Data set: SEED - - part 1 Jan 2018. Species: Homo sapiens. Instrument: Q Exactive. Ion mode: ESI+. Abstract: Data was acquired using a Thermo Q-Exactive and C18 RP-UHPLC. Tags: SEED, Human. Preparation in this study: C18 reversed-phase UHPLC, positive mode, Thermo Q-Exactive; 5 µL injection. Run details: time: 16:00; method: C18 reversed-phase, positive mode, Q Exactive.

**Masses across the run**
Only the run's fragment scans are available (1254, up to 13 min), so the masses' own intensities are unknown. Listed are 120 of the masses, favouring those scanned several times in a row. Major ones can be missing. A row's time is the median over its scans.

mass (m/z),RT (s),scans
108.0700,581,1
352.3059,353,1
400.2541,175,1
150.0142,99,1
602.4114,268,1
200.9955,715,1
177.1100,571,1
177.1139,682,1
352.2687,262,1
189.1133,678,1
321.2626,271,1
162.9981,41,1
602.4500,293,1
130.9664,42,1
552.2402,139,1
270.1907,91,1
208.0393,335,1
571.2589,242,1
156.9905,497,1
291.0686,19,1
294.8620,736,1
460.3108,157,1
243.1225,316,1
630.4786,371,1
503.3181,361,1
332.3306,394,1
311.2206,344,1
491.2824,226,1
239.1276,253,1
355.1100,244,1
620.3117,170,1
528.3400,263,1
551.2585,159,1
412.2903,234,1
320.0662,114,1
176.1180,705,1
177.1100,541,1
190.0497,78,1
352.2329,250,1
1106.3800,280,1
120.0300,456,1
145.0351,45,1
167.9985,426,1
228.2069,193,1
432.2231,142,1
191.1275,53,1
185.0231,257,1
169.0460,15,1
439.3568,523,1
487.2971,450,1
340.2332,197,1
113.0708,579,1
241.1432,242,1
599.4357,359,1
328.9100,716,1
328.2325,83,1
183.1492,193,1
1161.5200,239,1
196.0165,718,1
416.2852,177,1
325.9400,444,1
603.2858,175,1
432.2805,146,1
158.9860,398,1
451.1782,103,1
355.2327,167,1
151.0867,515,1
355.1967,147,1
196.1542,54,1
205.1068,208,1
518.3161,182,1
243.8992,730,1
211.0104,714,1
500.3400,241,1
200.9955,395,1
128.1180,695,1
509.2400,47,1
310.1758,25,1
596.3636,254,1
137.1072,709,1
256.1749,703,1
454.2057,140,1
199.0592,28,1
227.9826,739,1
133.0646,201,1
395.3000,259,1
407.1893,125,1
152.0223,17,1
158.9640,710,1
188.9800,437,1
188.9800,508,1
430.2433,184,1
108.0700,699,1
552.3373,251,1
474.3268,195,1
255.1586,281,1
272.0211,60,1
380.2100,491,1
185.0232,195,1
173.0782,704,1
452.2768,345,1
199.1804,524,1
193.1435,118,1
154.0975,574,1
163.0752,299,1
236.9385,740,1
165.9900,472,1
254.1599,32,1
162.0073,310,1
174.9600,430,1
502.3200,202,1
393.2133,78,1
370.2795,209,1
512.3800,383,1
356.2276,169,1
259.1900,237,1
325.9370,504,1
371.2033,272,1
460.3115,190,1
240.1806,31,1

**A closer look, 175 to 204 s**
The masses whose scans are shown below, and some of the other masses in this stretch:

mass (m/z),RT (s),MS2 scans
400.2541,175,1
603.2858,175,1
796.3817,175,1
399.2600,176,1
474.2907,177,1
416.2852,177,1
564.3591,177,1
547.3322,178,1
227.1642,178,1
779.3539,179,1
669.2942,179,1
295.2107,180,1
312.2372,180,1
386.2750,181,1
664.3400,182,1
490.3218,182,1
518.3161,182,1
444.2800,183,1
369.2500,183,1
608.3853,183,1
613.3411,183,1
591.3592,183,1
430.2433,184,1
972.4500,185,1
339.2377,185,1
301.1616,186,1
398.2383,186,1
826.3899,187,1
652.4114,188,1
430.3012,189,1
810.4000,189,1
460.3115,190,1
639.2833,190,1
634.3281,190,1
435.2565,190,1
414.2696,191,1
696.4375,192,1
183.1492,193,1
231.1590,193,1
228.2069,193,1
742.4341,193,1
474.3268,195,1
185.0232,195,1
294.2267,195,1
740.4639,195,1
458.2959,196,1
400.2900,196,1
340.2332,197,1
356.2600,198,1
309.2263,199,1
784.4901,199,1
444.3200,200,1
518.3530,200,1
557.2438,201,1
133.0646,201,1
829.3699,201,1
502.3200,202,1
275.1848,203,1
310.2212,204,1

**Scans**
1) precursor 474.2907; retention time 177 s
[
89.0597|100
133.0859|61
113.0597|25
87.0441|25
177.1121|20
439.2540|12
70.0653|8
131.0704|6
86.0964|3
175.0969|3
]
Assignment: C20H44NO11+; most likely C20H40O11 as [M+NH4]+. No structure assigned. (p = 0.90).
Structure candidates for C20H40O11 [M+NH4]+, most likely first:
O=C(O)CCCOCCOCCOCCOCCOCCOCCOCCOCCO (in silico), p=0.07
COC(=O)CCOCCOCCOCCOCCOCCOCCOCCOCCO, p=0.06
something else, p=0.87
Assigned peaks:
439.2540 C20H39O10+ loss of H2O + NH3
177.1121 C8H17O4+
133.0859 C6H13O3+
131.0704 C6H11O3+
113.0597 C6H9O2+
89.0597 C4H9O2+
87.0441 C4H7O2+

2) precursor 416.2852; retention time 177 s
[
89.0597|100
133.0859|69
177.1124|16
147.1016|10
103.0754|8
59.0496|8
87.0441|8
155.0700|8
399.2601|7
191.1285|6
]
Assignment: C18H42NO9+; most likely C18H38O9 as [M+NH4]+. No structure assigned. (p = 0.98).
Structure candidates for C18H38O9 [M+NH4]+, most likely first:
CC(O)COC(C)COCCOCCOCCOCCOCCOCCO (in silico), p=0.13
COCCOCCOCCOCCOCCOCCOCCOCCCO, p=0.05
COCCOCCOCCOCCOCCOCCOCCOCCOC, p=0.05
CC(CO)OCC(C)OCCOCCOCCOCCOCCOCCO (in silico), p=0.03
something else, p=0.74
Assigned peaks:
399.2601 C18H39O9+ loss of NH3
191.1285 C9H19O4+
177.1124 C8H17O4+
155.0700 C8H11O3+
147.1016 C7H15O3+
133.0859 C6H13O3+
103.0754 C5H11O2+
89.0597 C4H9O2+
87.0441 C4H7O2+
59.0496 C3H7O+

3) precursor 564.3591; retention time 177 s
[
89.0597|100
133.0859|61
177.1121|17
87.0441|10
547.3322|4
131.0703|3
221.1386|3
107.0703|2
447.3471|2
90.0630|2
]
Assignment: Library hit: dodecaethylene glycol; C24H50O13; [M+NH4]+; O(CCO)CCOCCOCCOCCOCCOCCOCCOCCOCCOCCOCCO.
Assigned peaks:
547.3322 C24H51O13+ loss of NH3
221.1386 C10H21O5+ (*CCOCCOCCOCCOCCO)
177.1121 C8H17O4+ (*CCOCCOCCOCCO)
133.0859 C6H13O3+ (*CCOCCOCCO)
131.0703 C6H11O3+
89.0597 C4H9O2+ (*CCOCCO)
87.0441 C4H7O2+

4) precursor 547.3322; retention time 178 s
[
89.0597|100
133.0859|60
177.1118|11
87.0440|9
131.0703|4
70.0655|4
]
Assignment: Elutes with scan 3, and the two masses fit one molecule, C24H50O13, as [M+NH4]+ there and [M+H]+ here. [M+H]+ of C24H50O13, probably dodecaethylene glycol, OCCOCCOCCOCCOCCOCCOCCOCCOCCOCCOCCOCCO. (p = 0.84). Class: Organooxygen compounds.
Structure candidates for C24H50O13 [M+H]+, most likely first:
dodecaethylene glycol, OCCOCCOCCOCCOCCOCCOCCOCCOCCOCCOCCOCCO, p=0.84
something else, p=0.16
Assigned peaks:
177.1118 C8H17O4+ (*CCOCCOCCOCCO)
133.0859 C6H13O3+ (*CCOCCOCCO)
131.0703 C6H11O3+
89.0597 C4H9O2+ (*CCOCCO)
87.0440 C4H7O2+

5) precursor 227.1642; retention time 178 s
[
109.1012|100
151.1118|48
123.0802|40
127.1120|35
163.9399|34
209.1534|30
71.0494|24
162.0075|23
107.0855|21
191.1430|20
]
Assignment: The ion is C13H23O3+. (p = 1.00).
Assigned peaks:
209.1534 C13H21O2+ loss of H2O
191.1430 C13H19O+ loss of 2 H2O
151.1118 C10H15O+ loss of C3H8O2
127.1120 C8H15O+ loss of C5H8O2
123.0802 C8H11O+ loss of C5H12O2
109.1012 C8H13+ loss of C5H10O3
107.0855 C8H11+ loss of C5H12O3
71.0494 C4H7O+ loss of C9H16O2

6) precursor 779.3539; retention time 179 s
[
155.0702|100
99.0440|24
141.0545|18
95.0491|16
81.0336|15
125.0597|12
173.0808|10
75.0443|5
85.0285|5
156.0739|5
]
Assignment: Tentative composition C32H59O21+. Another ion of the same compound would help confirm this. (p = 0.72).
Assigned peaks:
173.0808 C8H13O4+
155.0702 C8H11O3+
141.0545 C7H9O3+
125.0597 C7H9O2+
99.0440 C5H7O2+
95.0491 C6H7O+
85.0285 C4H5O2+
81.0336 C5H5O+
75.0443 C3H7O2+

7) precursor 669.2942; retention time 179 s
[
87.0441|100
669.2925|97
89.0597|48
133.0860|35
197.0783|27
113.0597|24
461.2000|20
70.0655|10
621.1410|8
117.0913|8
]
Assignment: C27H50NaO17+; most likely C27H50O17 as [M+Na]+. No structure assigned. Another ion of the same compound would help confirm this. (p = 0.82).
Assigned peaks:
669.2925 precursor
461.2000 C19H34NaO11+
197.0783 C8H14NaO4+
133.0860 C6H13O3+
117.0913 C6H13O2+
113.0597 C6H9O2+
89.0597 C4H9O2+
87.0441 C4H7O2+

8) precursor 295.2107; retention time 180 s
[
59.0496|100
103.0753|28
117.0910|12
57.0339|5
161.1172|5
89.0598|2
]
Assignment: C14H31O6+; most likely C14H30O6 as [M+H]+. No structure assigned. (p = 0.99).
Structure candidates for C14H30O6 [M+H]+, most likely first:
COCCOCCCOCCCOCCOCCOC (in silico), p=0.08
CC(O)COCC(C)OCCOC(C)COCC(C)O, p=0.06
CC(O)COC(C)COCCOCC(C)OCC(C)O, p=0.05
OCCCOCCCOCCCOCCOCCCO (in silico), p=0.03
something else, p=0.78
Assigned peaks:
161.1172 C8H17O3+ loss of C6H14O3
117.0910 C6H13O2+ loss of C8H18O4
103.0753 C5H11O2+ loss of C9H20O4
59.0496 C3H7O+
57.0339 C3H5O+

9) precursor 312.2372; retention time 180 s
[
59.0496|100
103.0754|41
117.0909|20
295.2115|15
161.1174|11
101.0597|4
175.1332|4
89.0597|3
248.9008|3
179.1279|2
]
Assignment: Comes out with scan 8, and the two masses fit one molecule, C14H30O6, as [M+H]+ there and [M+NH4]+ here. That would make the ion C14H34NO6+.
Structure candidates for C14H30O6 [M+NH4]+, most likely first:
COCCOCCCOCCCOCCOCCOC (in silico), p=0.20
something else, p=0.80
Assigned peaks:
295.2115 C14H31O6+ loss of NH3
161.1174 C8H17O3+
117.0909 C6H13O2+
103.0754 C5H11O2+
59.0496 C3H7O+

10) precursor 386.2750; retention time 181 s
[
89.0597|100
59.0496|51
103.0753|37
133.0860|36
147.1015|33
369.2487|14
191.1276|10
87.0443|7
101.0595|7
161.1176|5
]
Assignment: C17H40NO8+; most likely C17H36O8 as [M+NH4]+. No structure assigned. (p = 0.99).
Assigned peaks:
369.2487 C17H37O8+ loss of NH3
191.1276 C9H19O4+
161.1176 C8H17O3+
147.1015 C7H15O3+
133.0860 C6H13O3+
103.0753 C5H11O2+
101.0595 C5H9O2+
89.0597 C4H9O2+
87.0443 C4H7O2+
59.0496 C3H7O+

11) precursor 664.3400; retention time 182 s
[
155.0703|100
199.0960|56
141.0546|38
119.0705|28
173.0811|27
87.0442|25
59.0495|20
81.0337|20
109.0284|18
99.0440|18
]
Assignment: Appears at about the same time as scan 7, and the two masses fit one molecule, C27H50O17, as [M+Na]+ there and [M+NH4]+ here. So this ion is probably C27H54NO17+.
Assigned peaks:
199.0960 C10H15O4+
173.0811 C8H13O4+
155.0703 C8H11O3+
141.0546 C7H9O3+
119.0705 C5H11O3+
109.0284 C6H5O2+
99.0440 C5H7O2+
87.0442 C4H7O2+
81.0337 C5H5O+
59.0495 C3H7O+

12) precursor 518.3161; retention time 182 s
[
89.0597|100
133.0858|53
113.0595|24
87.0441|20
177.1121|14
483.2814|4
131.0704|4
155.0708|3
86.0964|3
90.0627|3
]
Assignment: C22H48NO12+; most likely C22H44O12 as [M+NH4]+. No structure assigned. (p = 0.85).
Structure candidates for C22H44O12 [M+NH4]+, most likely first:
COC(=O)CCOCCOCCOCCOCCOCCOCCOCCOCCOCCO, p=0.17
O=CCOCCOCCOCCOCCOCCOCCOCCOCCOCCOCCO (in silico), p=0.04
something else, p=0.79
Assigned peaks:
483.2814 C22H43O11+ loss of H2O + NH3
177.1121 C8H17O4+
133.0858 C6H13O3+
113.0595 C6H9O2+
89.0597 C4H9O2+
87.0441 C4H7O2+

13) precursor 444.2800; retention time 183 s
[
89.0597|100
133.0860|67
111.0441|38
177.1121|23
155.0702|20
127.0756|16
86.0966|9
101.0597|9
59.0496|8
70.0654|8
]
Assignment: C19H42NO10+; most likely C19H38O10 as [M+NH4]+. No structure assigned. This scan alone may not settle the call. (p = 0.82).
Assigned peaks:
177.1121 C8H17O4+
155.0702 C8H11O3+
133.0860 C6H13O3+
127.0756 C7H11O2+
111.0441 C6H7O2+
101.0597 C5H9O2+
89.0597 C4H9O2+
59.0496 C3H7O+

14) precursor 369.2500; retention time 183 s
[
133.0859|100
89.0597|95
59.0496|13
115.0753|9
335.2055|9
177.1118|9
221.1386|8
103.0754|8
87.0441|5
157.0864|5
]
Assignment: C17H37O8+; most likely C17H36O8 as [M+H]+. No structure assigned. (p = 0.94). Class: Organooxygen compounds.
Assigned peaks:
335.2055 C16H31O7+
221.1386 C10H21O5+ loss of C7H16O3
177.1118 C8H17O4+ loss of C9H20O4
157.0864 C8H13O3+
133.0859 C6H13O3+
115.0753 C6H11O2+
103.0754 C5H11O2+
89.0597 C4H9O2+
87.0441 C4H7O2+
59.0496 C3H7O+

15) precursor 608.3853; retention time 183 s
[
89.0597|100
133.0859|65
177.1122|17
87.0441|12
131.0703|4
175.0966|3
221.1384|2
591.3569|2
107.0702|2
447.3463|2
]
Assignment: Level 3: C26H54O14 | [M+NH4]+ | HO-PEG13-OH or isomer | OCCOCCOCCOCCOCCOCCOCCOCCOCCOCCOCCOCCOCCO.
Assigned peaks:
221.1384 C10H21O5+
177.1122 C8H17O4+
133.0859 C6H13O3+
89.0597 C4H9O2+
87.0441 C4H7O2+

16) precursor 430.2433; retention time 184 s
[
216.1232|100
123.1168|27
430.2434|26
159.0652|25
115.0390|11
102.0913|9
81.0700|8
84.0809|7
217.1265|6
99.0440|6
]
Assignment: The ion is C21H36NO8+. (p = 0.99).
Assigned peaks:
430.2434 precursor
216.1232 C10H18NO4+
159.0652 C7H11O4+
123.1168 C9H15+
115.0390 C5H7O3+
102.0913 C5H12NO+
99.0440 C5H7O2+
84.0809 C5H10N+
81.0700 C6H9+

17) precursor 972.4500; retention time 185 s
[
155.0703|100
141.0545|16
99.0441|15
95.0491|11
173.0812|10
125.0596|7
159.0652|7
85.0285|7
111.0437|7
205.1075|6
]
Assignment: Fragments with one fitting formula: 155.0703 C8H11O3+, 141.0545 C7H9O3+, 125.0596 C7H9O2+, 99.0441 C5H7O2+, 95.0491 C6H7O+, 85.0285 C4H5O2+. No confident formula. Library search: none.

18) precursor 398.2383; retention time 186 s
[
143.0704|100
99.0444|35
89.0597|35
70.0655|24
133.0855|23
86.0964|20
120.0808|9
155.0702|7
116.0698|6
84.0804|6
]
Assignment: Tentative composition C17H36NO9+. (p = 0.74).
Assigned peaks:
155.0702 C8H11O3+
143.0704 C7H11O3+
133.0855 C6H13O3+
120.0808 C8H10N+
116.0698 C5H10NO2+
99.0444 C5H7O2+
89.0597 C4H9O2+
86.0964 C5H12N+
84.0804 C5H10N+
70.0655 C4H8N+

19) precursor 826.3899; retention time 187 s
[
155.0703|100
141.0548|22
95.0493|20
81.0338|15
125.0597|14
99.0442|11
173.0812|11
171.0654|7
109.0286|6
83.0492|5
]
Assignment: Fragments with one fitting formula: 155.0703 C8H11O3+, 141.0548 C7H9O3+, 125.0597 C7H9O2+, 109.0286 C6H5O2+, 99.0442 C5H7O2+, 95.0493 C6H7O+, 81.0338 C5H5O+. No confident formula. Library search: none.

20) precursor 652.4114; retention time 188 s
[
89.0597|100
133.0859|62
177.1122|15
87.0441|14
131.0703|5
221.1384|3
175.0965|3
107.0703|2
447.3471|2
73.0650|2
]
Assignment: Level 3: C28H58O15 | [M+NH4]+ | HO-PEG14-OH or isomer | C(CO)OCCOCCOCCOCCOCCOCCOCCOCCOCCOCCOCCOCCOCCO.
Assigned peaks:
221.1384 C10H21O5+
177.1122 C8H17O4+
175.0965 C8H15O4+
133.0859 C6H13O3+
131.0703 C6H11O3+
89.0597 C4H9O2+
87.0441 C4H7O2+
73.0650 C4H9O+

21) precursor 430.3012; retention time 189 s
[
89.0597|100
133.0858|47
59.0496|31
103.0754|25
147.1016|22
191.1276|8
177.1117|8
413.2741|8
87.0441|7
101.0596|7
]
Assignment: C19H44NO9+; most likely C19H40O9 as [M+NH4]+. No structure assigned. (p = 0.96).
Assigned peaks:
413.2741 C19H41O9+ loss of NH3
191.1276 C9H19O4+
177.1117 C8H17O4+
147.1016 C7H15O3+
133.0858 C6H13O3+
103.0754 C5H11O2+
101.0596 C5H9O2+
89.0597 C4H9O2+
87.0441 C4H7O2+
59.0496 C3H7O+

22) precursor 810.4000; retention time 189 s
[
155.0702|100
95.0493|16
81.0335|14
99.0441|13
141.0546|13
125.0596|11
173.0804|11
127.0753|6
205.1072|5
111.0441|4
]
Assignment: Tentative composition C33H64NO21+. (p = 0.61).
Assigned peaks:
205.1072 C9H17O5+
173.0804 C8H13O4+
155.0702 C8H11O3+
141.0546 C7H9O3+
127.0753 C7H11O2+
125.0596 C7H9O2+
99.0441 C5H7O2+
95.0493 C6H7O+
81.0335 C5H5O+

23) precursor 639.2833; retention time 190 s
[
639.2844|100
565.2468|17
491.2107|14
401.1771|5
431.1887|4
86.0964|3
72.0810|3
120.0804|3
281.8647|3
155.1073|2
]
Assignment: Fragments with one fitting formula: 155.1073 C9H15O2+, 120.0804 C8H10N+, 86.0964 C5H12N+, 72.0810 C4H10N+. Possible markers: 120.0804 (phenylalanine immonium), 86.0964 (leucine or isoleucine immonium). No confident formula. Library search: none.

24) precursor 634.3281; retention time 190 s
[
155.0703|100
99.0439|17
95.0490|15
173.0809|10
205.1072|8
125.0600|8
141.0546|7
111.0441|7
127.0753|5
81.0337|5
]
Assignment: C26H52NO16+; most likely C26H48O16 as [M+NH4]+. No structure assigned. (p = 0.93).
Structure candidates for C26H48O16 [M+NH4]+, most likely first:
COCC1OC(OC2C(COC)OC(OC3C(CO)OC(O)C(OC)C3OC)C(OC)C2OC)C(OC)C(OC)C1O (in silico), p=0.07
COCC1OC(OC2C(COC)OC(OC3C(COC)OC(O)C(OC)C3OC)C(OC)C2OC)C(O)C(OC)C1O (in silico), p=0.04
something else, p=0.89
Assigned peaks:
205.1072 C9H17O5+
173.0809 C8H13O4+
155.0703 C8H11O3+
141.0546 C7H9O3+
127.0753 C7H11O2+
125.0600 C7H9O2+
111.0441 C6H7O2+
99.0439 C5H7O2+
95.0490 C6H7O+
81.0337 C5H5O+

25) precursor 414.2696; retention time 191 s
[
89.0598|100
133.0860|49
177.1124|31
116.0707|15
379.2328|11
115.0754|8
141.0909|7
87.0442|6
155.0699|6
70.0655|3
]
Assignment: The ion is C18H40NO9+. (p = 0.99).
Structure candidates, most likely first:
C=COCCOCCOCCOCCOCCOCCOCCOCCO as [M+NH4]+, p=0.45
NCCOCCOCCOCCOCCOCCOCCOCCOCCO as [M+H]+, p=0.21
CCCC(=O)OCCOCCOCCOCCOCCOCCOCCO as [M+NH4]+, p=0.04
something else, p=0.30
Assigned peaks:
379.2328 C18H35O8+ loss of H2O + NH3
177.1124 C8H17O4+
155.0699 C8H11O3+
141.0909 C8H13O2+
133.0860 C6H13O3+
115.0754 C6H11O2+
89.0598 C4H9O2+
87.0442 C4H7O2+

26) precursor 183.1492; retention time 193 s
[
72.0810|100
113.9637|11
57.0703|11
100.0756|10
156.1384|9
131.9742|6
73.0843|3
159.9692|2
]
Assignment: The ion is C10H19N2O+. (p = 1.00).
Assigned peaks:
156.1384 C9H18NO+ loss of HCN
100.0756 C5H10NO+ loss of C5H9N
72.0810 C4H10N+ loss of C6H9NO
57.0703 C4H9+ loss of C6H10N2O

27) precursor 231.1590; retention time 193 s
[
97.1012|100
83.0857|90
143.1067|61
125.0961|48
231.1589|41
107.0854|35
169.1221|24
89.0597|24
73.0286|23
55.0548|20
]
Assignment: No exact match. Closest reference: Azelaic acid, O=C(O)CCCCCCCC(=O)O ([M+H]+ 189.1121), shifted by +42.0470 (+C3H6). Formula C12H22O4, [M+H]+. The scaffold is a hypothesis.
Assigned peaks:
231.1589 precursor
143.1067 C8H15O2+ loss of C4H8O2
125.0961 C8H13O+ loss of C4H10O3
107.0854 C8H11+
97.1012 C7H13+ loss of C5H10O4
83.0857 C6H11+ loss of C6H12O4
73.0286 C3H5O2+ loss of C9H18O2
55.0548 C4H7+ loss of C8H16O4

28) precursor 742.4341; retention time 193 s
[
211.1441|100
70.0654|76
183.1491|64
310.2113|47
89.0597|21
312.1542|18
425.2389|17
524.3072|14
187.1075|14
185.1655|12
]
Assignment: C34H60N7O11+; most likely C34H59N7O11 as [M+H]+. No structure assigned. (p = 0.98).
Assigned peaks:
211.1441 C11H19N2O2+
187.1075 C8H15N2O3+
185.1655 C10H21N2O+
183.1491 C10H19N2O+
89.0597 C4H9O2+
70.0654 C4H8N+

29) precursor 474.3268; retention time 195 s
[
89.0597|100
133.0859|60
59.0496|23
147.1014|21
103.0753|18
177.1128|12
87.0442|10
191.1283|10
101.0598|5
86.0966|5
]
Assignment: C21H48NO10+; most likely C21H44O10 as [M+NH4]+. No structure assigned. (p = 0.99). Class: Organooxygen compounds.
Structure candidates for C21H44O10 [M+NH4]+, most likely first:
CCOCCOCCOCCOCCOCCOCCOCCOCCOCCOC, p=0.12
something else, p=0.88
Assigned peaks:
191.1283 C9H19O4+
177.1128 C8H17O4+
147.1014 C7H15O3+
133.0859 C6H13O3+
103.0753 C5H11O2+
101.0598 C5H9O2+
89.0597 C4H9O2+
87.0442 C4H7O2+
59.0496 C3H7O+

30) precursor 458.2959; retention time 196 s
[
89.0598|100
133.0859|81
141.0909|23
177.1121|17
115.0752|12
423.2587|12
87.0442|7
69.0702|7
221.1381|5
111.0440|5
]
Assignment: C20H44NO10+; most likely C20H40O10 as [M+NH4]+. No structure assigned. This scan alone may not settle the call. (p = 0.85).
Structure candidates, most likely first:
1,4,7,10,13,16,19,22,25,28-decaoxacyclotriacontane, C1COCCOCCOCCOCCOCCOCCOCCOCCOCCO1 as [M+NH4]+, p=0.13
NCCOCCOCCOCCOCCOCCOCCOCCOCCOCCO as [M+H]+, p=0.10
C=COCCOCCOCCOCCOCCOCCOCCOCCOCCO as [M+NH4]+ (in silico), p=0.07
something else, p=0.70
Assigned peaks:
423.2587 C20H39O9+ loss of H2O + NH3
221.1381 C10H21O5+
177.1121 C8H17O4+
141.0909 C8H13O2+
133.0859 C6H13O3+
115.0752 C6H11O2+
111.0440 C6H7O2+
89.0598 C4H9O2+
87.0442 C4H7O2+
69.0702 C5H9+

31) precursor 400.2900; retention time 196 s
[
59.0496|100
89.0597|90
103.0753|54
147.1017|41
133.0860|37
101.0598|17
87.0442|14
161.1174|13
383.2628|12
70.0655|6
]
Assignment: C18H42NO8+; most likely C18H38O8 as [M+NH4]+. No structure assigned. (p = 0.99).
Assigned peaks:
383.2628 C18H39O8+ loss of NH3
161.1174 C8H17O3+
147.1017 C7H15O3+
133.0860 C6H13O3+
103.0753 C5H11O2+
101.0598 C5H9O2+
89.0597 C4H9O2+
87.0442 C4H7O2+
59.0496 C3H7O+

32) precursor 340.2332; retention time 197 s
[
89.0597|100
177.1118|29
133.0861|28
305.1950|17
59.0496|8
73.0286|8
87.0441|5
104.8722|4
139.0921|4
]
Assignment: C15H34NO7+; most likely C15H30O7 as [M+NH4]+. No structure assigned. (p = 0.91).
Assigned peaks:
305.1950 C15H29O6+ loss of H2O + NH3
177.1118 C8H17O4+ loss of C7H17NO3
133.0861 C6H13O3+
89.0597 C4H9O2+
87.0441 C4H7O2+
73.0286 C3H5O2+
59.0496 C3H7O+

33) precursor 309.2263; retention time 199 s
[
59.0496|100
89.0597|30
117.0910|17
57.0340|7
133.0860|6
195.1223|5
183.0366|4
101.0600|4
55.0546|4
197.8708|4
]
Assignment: C15H33O6+; most likely C15H32O6 as [M+H]+. No structure assigned. (p = 0.96).
Structure candidates for C15H32O6 [M+H]+, most likely first:
PPG (5), CC(O)COC(C)COC(C)COC(C)COC(C)CO, p=0.28
CC(O)COCC(C)OC(C)COCC(C)OC(C)CO, p=0.08
CC(O)COC(C)COCC(C)OCC(C)OCC(C)O, p=0.04
OCCCOCCCOCCCOCCCOCCCO, p=0.03
something else, p=0.57
Assigned peaks:
195.1223 C8H19O5+ loss of C7H14O
133.0860 C6H13O3+ loss of C9H20O3
117.0910 C6H13O2+ loss of C9H20O4
101.0600 C5H9O2+
89.0597 C4H9O2+
59.0496 C3H7O+
57.0340 C3H5O+

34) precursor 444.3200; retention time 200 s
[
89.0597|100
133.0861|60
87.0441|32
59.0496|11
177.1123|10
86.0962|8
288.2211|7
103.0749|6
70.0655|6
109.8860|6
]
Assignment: Fragments with one fitting formula: 133.0861 C6H13O3+, 89.0597 C4H9O2+, 87.0441 C4H7O2+, 86.0962 C5H12N+, 70.0655 C4H8N+, 59.0496 C3H7O+. Possible markers: 133.0861 (polyethylene glycol unit), 89.0597 (polyethylene glycol unit). No confident formula. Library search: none.

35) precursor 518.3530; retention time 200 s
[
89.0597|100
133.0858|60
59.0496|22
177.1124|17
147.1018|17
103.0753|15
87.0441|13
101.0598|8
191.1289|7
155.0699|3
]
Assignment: C23H52NO11+; most likely C23H48O11 as [M+NH4]+. No structure assigned. (p = 0.97).
Assigned peaks:
177.1124 C8H17O4+
147.1018 C7H15O3+
133.0858 C6H13O3+
103.0753 C5H11O2+
101.0598 C5H9O2+
89.0597 C4H9O2+
87.0441 C4H7O2+
59.0496 C3H7O+

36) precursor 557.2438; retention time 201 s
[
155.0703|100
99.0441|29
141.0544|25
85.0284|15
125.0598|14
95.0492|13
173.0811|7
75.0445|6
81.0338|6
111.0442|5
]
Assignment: C23H41O15+; most likely C23H40O15 as [M+H]+. No structure assigned. (p = 0.70).
Assigned peaks:
173.0811 C8H13O4+
155.0703 C8H11O3+
141.0544 C7H9O3+
125.0598 C7H9O2+
111.0442 C6H7O2+
99.0441 C5H7O2+
95.0492 C6H7O+
85.0284 C4H5O2+
81.0338 C5H5O+
75.0445 C3H7O2+

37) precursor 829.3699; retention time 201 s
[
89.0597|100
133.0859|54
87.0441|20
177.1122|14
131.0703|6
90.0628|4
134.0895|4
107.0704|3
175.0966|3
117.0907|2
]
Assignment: Fragments with one fitting formula: 133.0859 C6H13O3+, 131.0703 C6H11O3+, 89.0597 C4H9O2+, 87.0441 C4H7O2+. Possible markers: 133.0859 (polyethylene glycol unit), 89.0597 (polyethylene glycol unit). No confident formula. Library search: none.

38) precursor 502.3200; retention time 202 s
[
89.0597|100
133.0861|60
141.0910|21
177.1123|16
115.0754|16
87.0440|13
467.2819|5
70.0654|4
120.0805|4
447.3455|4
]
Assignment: The ion is C22H48NO11+. (p = 1.00).
Structure candidates, most likely first:
NCCOCCOCCOCCOCCOCCOCCOCCOCCOCCOCCO as [M+H]+, p=0.14
C=COCCOCCOCCOCCOCCOCCOCCOCCOCCOCCO as [M+NH4]+, p=0.14
1,4,7,10,13,16,19,22,25,28,31-undecaoxacyclotritriacontane, C1COCCOCCOCCOCCOCCOCCOCCOCCOCCOCCO1 as [M+NH4]+, p=0.06
CC(C)(C)OC(=O)COCCOCCOCCOCCOCCOCCOCCOCCO as [M+NH4]+, p=0.03
something else, p=0.63
Assigned peaks:
177.1123 C8H17O4+
141.0910 C8H13O2+
133.0861 C6H13O3+
115.0754 C6H11O2+
89.0597 C4H9O2+
87.0440 C4H7O2+

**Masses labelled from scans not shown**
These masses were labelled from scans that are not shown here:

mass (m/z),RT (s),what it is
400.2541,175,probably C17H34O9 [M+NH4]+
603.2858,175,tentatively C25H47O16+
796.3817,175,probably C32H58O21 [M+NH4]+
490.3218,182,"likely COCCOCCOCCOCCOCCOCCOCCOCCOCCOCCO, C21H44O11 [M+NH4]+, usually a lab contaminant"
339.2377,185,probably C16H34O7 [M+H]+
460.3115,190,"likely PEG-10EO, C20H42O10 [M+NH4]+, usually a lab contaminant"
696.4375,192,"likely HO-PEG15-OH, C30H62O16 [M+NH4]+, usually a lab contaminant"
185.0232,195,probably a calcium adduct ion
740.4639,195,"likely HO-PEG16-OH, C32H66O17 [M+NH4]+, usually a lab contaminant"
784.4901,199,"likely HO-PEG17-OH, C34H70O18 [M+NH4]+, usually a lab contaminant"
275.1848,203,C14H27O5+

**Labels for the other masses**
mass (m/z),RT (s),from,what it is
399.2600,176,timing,"probably [M+H]+ of the molecule that gives 416.2852 (C18H38O9), in a PEG-type series, so probably a contaminant"
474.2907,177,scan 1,probably C20H40O11 [M+NH4]+
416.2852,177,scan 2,"probably C18H38O9 [M+NH4]+, in a PEG-type series, so probably a contaminant"
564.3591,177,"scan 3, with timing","probably [M+NH4]+ of the molecule that gives 547.3322 (likely dodecaethylene glycol), usually a lab contaminant"
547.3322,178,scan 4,"likely dodecaethylene glycol, C24H50O13 [M+H]+, usually a lab contaminant"
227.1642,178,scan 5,C13H23O3+
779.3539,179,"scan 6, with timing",probably [M+H]+ of the molecule that gives 796.3817 (C32H58O21)
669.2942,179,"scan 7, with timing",probably [M+Na]+ of the molecule that gives 664.3400 (C27H50O17)
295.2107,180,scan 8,probably C14H30O6 [M+H]+
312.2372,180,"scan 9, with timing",probably [M+NH4]+ of the molecule that gives 295.2107 (C14H30O6)
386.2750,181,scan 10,"probably C17H36O8 [M+NH4]+, in a PEG-type series, so probably a contaminant"
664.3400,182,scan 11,probably C27H50O17 [M+NH4]+
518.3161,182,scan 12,probably C22H44O12 [M+NH4]+
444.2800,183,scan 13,probably C19H38O10 [M+NH4]+
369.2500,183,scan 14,probably C17H36O8 [M+H]+
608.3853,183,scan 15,"tentatively HO-PEG13-OH or an isomer, C26H54O14 [M+NH4]+, usually a lab contaminant"
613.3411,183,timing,"probably [M+Na]+ of the molecule that gives 608.3853 (tentatively HO-PEG13-OH or an isomer), usually a lab contaminant"
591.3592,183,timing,"probably [M+H]+ of the molecule that gives 608.3853 (tentatively HO-PEG13-OH or an isomer), usually a lab contaminant"
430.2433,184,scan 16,C21H36NO8+
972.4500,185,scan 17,unlabelled
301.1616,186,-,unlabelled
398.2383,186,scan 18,tentatively C17H36NO9+
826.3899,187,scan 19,unlabelled
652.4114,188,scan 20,"tentatively HO-PEG14-OH or an isomer, C28H58O15 [M+NH4]+, usually a lab contaminant"
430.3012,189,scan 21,"probably C19H40O9 [M+NH4]+, in a PEG-type series, so probably a contaminant"
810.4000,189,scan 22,tentatively C33H64NO21+
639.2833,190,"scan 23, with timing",probably [M+Na]+ of the molecule that gives 634.3281 (C26H48O16)
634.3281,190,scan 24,probably C26H48O16 [M+NH4]+
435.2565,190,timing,"probably [M+Na]+ of the molecule that gives 430.3012 (C19H40O9), in a PEG-type series, so probably a contaminant"
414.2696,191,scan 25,C18H40NO9+
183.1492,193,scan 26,C10H19N2O+
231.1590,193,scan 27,probably C12H22O4 [M+H]+
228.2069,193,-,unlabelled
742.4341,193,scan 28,probably C34H59N7O11 [M+H]+
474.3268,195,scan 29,"probably C21H44O10 [M+NH4]+, in a PEG-type series, so probably a contaminant"
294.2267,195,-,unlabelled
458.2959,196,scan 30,probably C20H40O10 [M+NH4]+
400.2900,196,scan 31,probably C18H38O8 [M+NH4]+
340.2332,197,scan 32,probably C15H30O7 [M+NH4]+
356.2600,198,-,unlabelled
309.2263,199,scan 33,probably C15H32O6 [M+H]+
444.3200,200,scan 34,unlabelled
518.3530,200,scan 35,"probably C23H48O11 [M+NH4]+, in a PEG-type series, so probably a contaminant"
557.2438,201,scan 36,probably C23H40O15 [M+H]+
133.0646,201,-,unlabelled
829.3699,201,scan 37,unlabelled
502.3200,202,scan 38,C22H48NO11+
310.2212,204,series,"probably an ethoxylated polymer, in a series with steps of C2H4O"

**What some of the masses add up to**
- At 175 s, 2 masses probably come from one molecule, C32H58O21: 796.3817 [M+NH4]+ and 779.3539 [M+H]+.
- At 177 s, 2 masses probably come from one molecule, C18H38O9, in a PEG-type series, so probably a contaminant: 416.2852 [M+NH4]+ and 399.2600 [M+H]+.
- At 178 s, 2 masses probably come from one molecule, likely dodecaethylene glycol (C24H50O13), usually a lab contaminant: 547.3322 [M+H]+ and 564.3591 [M+NH4]+.
- At 180 s, 2 masses probably come from one molecule, C14H30O6: 295.2107 [M+H]+ and 312.2372 [M+NH4]+.
- At 182 s, 2 masses probably come from one molecule, C27H50O17: 664.3400 [M+NH4]+ and 669.2942 [M+Na]+.
- At 183 s, 3 masses probably come from one molecule, tentatively HO-PEG13-OH or an isomer (C26H54O14), usually a lab contaminant: 608.3853 [M+NH4]+, 591.3592 [M+H]+ and 613.3411 [M+Na]+.
- At 189 s, 2 masses probably come from one molecule, C19H40O9, in a PEG-type series, so probably a contaminant: 430.3012 [M+NH4]+ and 435.2565 [M+Na]+.
- At 190 s, 2 masses probably come from one molecule, C26H48O16: 634.3281 [M+NH4]+ and 639.2833 [M+Na]+.